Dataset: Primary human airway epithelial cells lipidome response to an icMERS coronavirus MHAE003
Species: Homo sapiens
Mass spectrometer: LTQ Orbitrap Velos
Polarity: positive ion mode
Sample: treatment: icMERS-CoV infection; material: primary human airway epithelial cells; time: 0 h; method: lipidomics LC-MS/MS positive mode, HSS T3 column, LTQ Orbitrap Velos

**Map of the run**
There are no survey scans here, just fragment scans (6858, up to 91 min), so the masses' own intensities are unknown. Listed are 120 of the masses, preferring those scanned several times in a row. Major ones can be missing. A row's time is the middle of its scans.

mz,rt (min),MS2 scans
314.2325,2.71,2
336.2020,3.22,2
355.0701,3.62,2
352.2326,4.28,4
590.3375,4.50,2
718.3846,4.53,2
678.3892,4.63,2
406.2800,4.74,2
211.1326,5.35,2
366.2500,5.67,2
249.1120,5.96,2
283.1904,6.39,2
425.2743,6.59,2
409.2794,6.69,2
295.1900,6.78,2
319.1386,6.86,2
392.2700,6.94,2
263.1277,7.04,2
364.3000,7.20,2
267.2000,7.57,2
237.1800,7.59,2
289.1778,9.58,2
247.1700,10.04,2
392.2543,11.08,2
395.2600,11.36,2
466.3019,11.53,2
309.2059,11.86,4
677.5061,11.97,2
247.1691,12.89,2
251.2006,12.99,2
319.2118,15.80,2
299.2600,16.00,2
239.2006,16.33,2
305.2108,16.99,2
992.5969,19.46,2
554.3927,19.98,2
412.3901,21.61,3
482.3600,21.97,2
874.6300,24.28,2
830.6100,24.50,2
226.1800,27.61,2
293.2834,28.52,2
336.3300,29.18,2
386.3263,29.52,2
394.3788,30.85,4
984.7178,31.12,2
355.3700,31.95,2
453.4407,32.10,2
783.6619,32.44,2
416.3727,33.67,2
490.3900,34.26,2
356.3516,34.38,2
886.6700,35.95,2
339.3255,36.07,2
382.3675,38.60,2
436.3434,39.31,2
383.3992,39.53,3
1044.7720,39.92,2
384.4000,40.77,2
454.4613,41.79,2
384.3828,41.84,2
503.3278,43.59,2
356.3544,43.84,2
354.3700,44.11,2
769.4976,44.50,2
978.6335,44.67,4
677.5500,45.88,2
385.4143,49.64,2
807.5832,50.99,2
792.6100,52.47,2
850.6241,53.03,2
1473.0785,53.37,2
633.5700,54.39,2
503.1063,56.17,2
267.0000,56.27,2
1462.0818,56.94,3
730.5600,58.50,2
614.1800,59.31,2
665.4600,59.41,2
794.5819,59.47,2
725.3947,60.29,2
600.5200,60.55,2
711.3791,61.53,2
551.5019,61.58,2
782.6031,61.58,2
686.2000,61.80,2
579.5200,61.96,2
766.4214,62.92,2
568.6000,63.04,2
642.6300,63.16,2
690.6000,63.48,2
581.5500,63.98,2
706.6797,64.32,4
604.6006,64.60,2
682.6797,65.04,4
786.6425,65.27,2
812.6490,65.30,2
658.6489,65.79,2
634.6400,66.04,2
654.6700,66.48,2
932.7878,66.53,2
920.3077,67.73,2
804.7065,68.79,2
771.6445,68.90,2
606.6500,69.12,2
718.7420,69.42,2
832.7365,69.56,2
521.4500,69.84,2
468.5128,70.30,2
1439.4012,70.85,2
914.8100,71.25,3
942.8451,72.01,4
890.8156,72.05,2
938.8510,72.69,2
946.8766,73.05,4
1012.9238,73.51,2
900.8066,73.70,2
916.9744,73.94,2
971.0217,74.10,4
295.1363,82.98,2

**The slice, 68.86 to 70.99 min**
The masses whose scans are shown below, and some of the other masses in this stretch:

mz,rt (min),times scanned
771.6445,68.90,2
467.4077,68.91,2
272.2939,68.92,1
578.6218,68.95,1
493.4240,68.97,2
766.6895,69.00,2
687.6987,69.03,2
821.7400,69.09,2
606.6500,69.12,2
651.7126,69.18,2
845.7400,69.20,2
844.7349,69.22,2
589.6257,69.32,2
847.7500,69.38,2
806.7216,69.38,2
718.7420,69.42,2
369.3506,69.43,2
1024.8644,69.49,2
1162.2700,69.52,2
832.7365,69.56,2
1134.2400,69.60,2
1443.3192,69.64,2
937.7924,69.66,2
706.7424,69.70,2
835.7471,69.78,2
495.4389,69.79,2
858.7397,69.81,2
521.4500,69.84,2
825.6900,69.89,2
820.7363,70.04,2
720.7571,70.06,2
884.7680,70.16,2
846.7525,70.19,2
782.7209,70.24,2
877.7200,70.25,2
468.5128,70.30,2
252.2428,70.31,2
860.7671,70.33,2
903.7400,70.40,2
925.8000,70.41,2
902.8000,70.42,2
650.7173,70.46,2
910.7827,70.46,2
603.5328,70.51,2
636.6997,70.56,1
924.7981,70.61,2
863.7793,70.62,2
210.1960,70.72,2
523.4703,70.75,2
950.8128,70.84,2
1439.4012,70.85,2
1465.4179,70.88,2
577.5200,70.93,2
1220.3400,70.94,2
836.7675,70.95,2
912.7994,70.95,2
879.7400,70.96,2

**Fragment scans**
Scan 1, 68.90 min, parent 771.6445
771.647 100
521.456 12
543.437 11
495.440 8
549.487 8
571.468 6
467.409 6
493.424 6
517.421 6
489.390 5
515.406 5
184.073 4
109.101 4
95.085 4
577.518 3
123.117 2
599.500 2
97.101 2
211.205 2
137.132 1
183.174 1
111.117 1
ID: By mass alone: 137.132 C10H17+, 123.117 C9H15+, 109.101 C8H13+, 97.101 C7H13+, 95.085 C7H11+. Formula: undetermined. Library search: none.

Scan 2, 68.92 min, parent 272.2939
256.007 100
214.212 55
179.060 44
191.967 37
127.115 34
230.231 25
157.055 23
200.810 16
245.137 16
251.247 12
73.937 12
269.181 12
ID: Tentative composition C17H38NO+. A better scan would help confirm this. Some main peaks are unassigned, so the spectrum may be mixed.

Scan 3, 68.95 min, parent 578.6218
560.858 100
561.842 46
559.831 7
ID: The ion is C39H80NO+. A better scan would help confirm this.

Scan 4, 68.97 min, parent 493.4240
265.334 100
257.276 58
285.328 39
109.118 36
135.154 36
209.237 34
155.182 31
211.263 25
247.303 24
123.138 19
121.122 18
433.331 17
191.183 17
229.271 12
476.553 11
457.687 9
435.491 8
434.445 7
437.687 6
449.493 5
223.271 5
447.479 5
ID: The ion is C31H57O4+. A better scan would help confirm this. Some main peaks are unassigned, so the spectrum may be mixed.

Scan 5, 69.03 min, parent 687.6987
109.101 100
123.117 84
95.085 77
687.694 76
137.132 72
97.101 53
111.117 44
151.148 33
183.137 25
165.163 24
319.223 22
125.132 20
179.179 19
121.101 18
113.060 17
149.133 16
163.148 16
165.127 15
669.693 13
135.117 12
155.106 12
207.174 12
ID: Tentative formulas, best first: C47H91O2+ 0.82. Under C47H91O2+: fragments: 137.132 C10H17+, 123.117 C9H15+, 111.117 C8H15+, 109.101 C8H13+, 97.101 C7H13+, 95.085 C7H11+. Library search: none.

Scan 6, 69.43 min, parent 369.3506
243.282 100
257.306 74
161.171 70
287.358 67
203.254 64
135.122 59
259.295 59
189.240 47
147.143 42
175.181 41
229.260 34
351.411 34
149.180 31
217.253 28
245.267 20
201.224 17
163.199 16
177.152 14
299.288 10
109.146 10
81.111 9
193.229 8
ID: The ion is C27H45+. A better scan would help confirm this. Some main peaks are unassigned, so the spectrum may be mixed.

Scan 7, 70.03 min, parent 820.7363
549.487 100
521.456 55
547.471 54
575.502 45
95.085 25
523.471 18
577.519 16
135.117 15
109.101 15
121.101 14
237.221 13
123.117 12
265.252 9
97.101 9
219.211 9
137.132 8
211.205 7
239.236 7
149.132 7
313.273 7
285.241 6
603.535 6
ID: Fragments: 575.502 C37H67O4+, 549.487 C35H65O4+, 547.471 C35H63O4+, 521.456 C33H61O4+. Lipid: TG 48:2 (C51H94O6, [M+NH4]+).

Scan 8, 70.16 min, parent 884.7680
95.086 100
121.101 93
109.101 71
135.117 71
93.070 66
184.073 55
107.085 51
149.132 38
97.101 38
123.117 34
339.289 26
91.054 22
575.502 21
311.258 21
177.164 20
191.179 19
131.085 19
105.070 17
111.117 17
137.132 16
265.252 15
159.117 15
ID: Assigned product ions: 121.101 C9H13+, 95.086 C7H11+. Tentative: TG 53:5 (C56H98O6, [M+NH4]+). Belongs to triacylglycerol.

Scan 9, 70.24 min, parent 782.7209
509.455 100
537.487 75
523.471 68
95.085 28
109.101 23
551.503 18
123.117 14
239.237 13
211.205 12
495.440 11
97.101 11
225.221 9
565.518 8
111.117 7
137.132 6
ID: Assigned ions: 537.487 C34H65O4+, 523.471 C33H63O4+, 509.455 C32H61O4+, 95.085 C7H11+. [M+NH4]+ of TG 45:0, C48H92O6 (rule-based lipid annotation).

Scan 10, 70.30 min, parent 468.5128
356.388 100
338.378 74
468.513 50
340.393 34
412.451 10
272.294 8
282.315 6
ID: Assigned ions: 412.451 C27H58NO+, 356.388 C23H50NO+, 340.393 C23H50N+, 338.378 C23H48N+. Likely formula C31H66NO ([M]+, ion C31H66NO+). Confidence 0.84.

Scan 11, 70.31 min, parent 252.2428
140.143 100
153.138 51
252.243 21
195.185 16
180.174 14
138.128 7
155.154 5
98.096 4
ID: Assigned product ions: 153.138 C9H17N2+, 140.143 C9H18N+. Likely formula C15H29N3 ([M+H]+, ion C15H30N3+). Confidence 0.98.

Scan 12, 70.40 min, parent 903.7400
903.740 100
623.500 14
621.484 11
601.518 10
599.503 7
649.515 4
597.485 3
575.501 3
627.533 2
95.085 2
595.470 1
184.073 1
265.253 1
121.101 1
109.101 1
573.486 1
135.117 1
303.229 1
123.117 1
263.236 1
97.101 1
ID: Fragments: 303.229 C18H32NaO2+, 265.253 C18H33O+, 135.117 C10H15+, 121.101 C9H13+, 109.101 C8H13+, 95.085 C7H11+. Likely formula C57H100O6 ([M+Na]+, ion C57H100NaO6+). Confidence 0.93. Class: Glycerolipids.

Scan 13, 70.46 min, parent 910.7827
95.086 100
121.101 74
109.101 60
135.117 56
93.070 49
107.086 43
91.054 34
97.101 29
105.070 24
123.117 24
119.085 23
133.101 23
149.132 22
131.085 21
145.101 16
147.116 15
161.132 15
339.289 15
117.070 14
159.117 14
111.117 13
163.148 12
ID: Peaks explained: 121.101 C9H13+, 109.101 C8H13+, 95.086 C7H11+. Likely formula C58H100O6 ([M+NH4]+, ion C58H104NO6+). Confidence 0.97. Class: Glycerolipids.

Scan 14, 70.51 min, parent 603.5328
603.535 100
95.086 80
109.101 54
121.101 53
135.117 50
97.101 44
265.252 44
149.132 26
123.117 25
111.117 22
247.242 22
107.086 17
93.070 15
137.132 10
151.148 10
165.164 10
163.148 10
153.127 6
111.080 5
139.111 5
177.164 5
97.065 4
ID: Peaks explained: 109.101 C8H13+, 95.086 C7H11+. The ion is C39H71O4+. Confidence 1.00. Class: Glycerolipids.

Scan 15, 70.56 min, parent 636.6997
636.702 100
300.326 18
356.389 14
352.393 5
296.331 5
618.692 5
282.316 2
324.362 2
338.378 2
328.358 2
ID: Fragments: 356.389 C23H50NO+, 352.393 C24H50N+, 300.326 C19H42NO+, 296.331 C20H42N+. Tentative composition C43H90NO+. Confidence 0.66.

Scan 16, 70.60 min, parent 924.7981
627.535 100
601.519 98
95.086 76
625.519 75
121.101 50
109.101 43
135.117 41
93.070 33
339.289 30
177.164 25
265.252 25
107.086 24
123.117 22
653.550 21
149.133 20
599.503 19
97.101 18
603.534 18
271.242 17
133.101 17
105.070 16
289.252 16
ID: Assigned ions: 627.535 C41H71O4+, 601.519 C39H69O4+, 95.086 C7H11+. Lipid: TG 56:6 (C59H102O6, [M+NH4]+). Sum composition; the individual chains are not resolved.

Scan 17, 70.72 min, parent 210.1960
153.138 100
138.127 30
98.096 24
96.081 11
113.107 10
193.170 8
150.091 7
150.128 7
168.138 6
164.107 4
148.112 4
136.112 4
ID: Likely formula C12H23N3 ([M+H]+, ion C12H24N3+). Confidence 0.85.

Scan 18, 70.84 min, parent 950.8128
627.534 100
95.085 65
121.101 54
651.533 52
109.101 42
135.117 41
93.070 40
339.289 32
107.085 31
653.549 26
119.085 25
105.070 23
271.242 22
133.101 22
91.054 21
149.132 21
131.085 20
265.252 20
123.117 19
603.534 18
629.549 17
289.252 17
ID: Fragments: 651.533 C43H71O4+, 627.534 C41H71O4+, 135.117 C10H15+, 121.101 C9H13+, 109.101 C8H13+, 95.085 C7H11+. Level 3: TG 58:7 | C61H104O6 | [M+NH4]+.

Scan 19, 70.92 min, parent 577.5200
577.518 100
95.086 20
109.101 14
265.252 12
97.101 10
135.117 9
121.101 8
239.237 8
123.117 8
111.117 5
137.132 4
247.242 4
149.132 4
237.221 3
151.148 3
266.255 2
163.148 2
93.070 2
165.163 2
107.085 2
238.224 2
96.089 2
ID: Assigned product ions: 265.252 C18H33O+, 109.101 C8H13+, 95.086 C7H11+. The ion is C37H69O4+. Confidence 1.00. Class: Glycerolipids.

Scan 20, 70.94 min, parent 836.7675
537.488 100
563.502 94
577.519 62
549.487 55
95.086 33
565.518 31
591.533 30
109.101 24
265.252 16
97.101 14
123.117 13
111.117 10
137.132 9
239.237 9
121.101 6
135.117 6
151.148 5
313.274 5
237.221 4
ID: Fragment formulas: 563.502 C36H67O4+, 537.488 C34H65O4+. Lipid: TG 49:1 (C52H98O6, [M+NH4]+).

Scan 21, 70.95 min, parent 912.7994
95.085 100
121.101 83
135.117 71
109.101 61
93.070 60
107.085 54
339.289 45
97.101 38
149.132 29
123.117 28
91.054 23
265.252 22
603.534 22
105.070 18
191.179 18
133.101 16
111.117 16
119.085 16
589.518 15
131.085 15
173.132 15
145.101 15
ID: Fragments: 135.117 C10H15+, 121.101 C9H13+, 109.101 C8H13+, 107.085 C8H11+, 95.085 C7H11+, 93.070 C7H9+. Level 3: TG 55:5 | C58H102O6 | [M+NH4]+.

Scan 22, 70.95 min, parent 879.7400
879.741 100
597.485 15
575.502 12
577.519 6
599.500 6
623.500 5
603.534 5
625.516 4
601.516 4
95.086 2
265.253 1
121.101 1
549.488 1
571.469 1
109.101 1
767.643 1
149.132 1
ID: Fragments: 623.500 C39H68NaO4+, 265.253 C18H33O+, 121.101 C9H13+, 95.086 C7H11+. Likely formula C55H100O6 ([M+Na]+, ion C55H100NaO6+). Confidence 0.98. Class: Glycerolipids.

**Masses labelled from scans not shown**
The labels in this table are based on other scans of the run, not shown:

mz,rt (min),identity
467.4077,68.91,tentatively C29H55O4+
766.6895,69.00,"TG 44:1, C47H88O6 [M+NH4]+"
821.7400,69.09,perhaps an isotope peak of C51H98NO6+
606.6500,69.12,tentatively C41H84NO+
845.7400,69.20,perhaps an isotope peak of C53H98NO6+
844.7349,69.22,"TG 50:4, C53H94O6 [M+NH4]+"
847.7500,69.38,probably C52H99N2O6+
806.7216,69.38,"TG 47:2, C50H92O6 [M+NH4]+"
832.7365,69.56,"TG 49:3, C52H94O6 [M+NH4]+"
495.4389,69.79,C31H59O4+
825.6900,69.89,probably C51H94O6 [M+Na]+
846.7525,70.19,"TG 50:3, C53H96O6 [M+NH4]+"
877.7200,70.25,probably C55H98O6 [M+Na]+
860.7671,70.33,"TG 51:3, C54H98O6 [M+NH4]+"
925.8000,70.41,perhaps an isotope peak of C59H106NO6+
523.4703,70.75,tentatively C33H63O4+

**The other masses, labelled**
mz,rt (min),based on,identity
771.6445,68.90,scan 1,unknown
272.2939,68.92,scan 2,tentatively C17H38NO+ (the spectrum may be mixed)
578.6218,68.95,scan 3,probably C39H80NO+
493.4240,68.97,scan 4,probably C31H57O4+ (the spectrum may be mixed)
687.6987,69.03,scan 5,unknown
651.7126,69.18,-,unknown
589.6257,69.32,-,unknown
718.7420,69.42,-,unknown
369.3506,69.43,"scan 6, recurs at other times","probably C27H45+ (the spectrum may be mixed) (perhaps background, or a peak's tail)"
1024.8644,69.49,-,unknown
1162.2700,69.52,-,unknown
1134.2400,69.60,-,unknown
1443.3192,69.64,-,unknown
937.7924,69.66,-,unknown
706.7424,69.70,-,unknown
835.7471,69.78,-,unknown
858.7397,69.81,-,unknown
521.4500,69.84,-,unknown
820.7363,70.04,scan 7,"TG 48:2, C51H94O6 [M+NH4]+"
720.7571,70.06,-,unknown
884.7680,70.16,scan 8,"tentatively TG 53:5 or an isomer, C56H98O6 [M+NH4]+"
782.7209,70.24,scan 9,"TG 45:0, C48H92O6 [M+NH4]+"
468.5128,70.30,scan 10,probably C31H66NO [M]+
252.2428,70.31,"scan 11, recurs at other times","probably C15H29N3 [M+H]+ (perhaps background, or a peak's tail)"
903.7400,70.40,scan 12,probably C57H100O6 [M+Na]+
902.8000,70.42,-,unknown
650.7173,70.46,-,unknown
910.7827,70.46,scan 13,probably C58H100O6 [M+NH4]+
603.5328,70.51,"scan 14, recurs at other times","C39H71O4+ (perhaps background, or a peak's tail)"
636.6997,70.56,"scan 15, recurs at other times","tentatively C43H90NO+ (perhaps background, or a peak's tail)"
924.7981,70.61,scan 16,"TG 56:6, C59H102O6 [M+NH4]+"
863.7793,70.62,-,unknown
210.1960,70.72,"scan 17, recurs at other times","probably C12H23N3 [M+H]+ (perhaps background, or a peak's tail)"
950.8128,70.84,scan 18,"TG 58:7, C61H104O6 [M+NH4]+"
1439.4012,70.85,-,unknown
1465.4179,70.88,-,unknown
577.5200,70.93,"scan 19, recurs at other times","C37H69O4+ (perhaps background, or a peak's tail)"
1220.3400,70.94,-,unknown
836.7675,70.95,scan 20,"TG 49:1, C52H98O6 [M+NH4]+"
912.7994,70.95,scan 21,"TG 55:5, C58H102O6 [M+NH4]+"
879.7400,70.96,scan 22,probably C55H100O6 [M+Na]+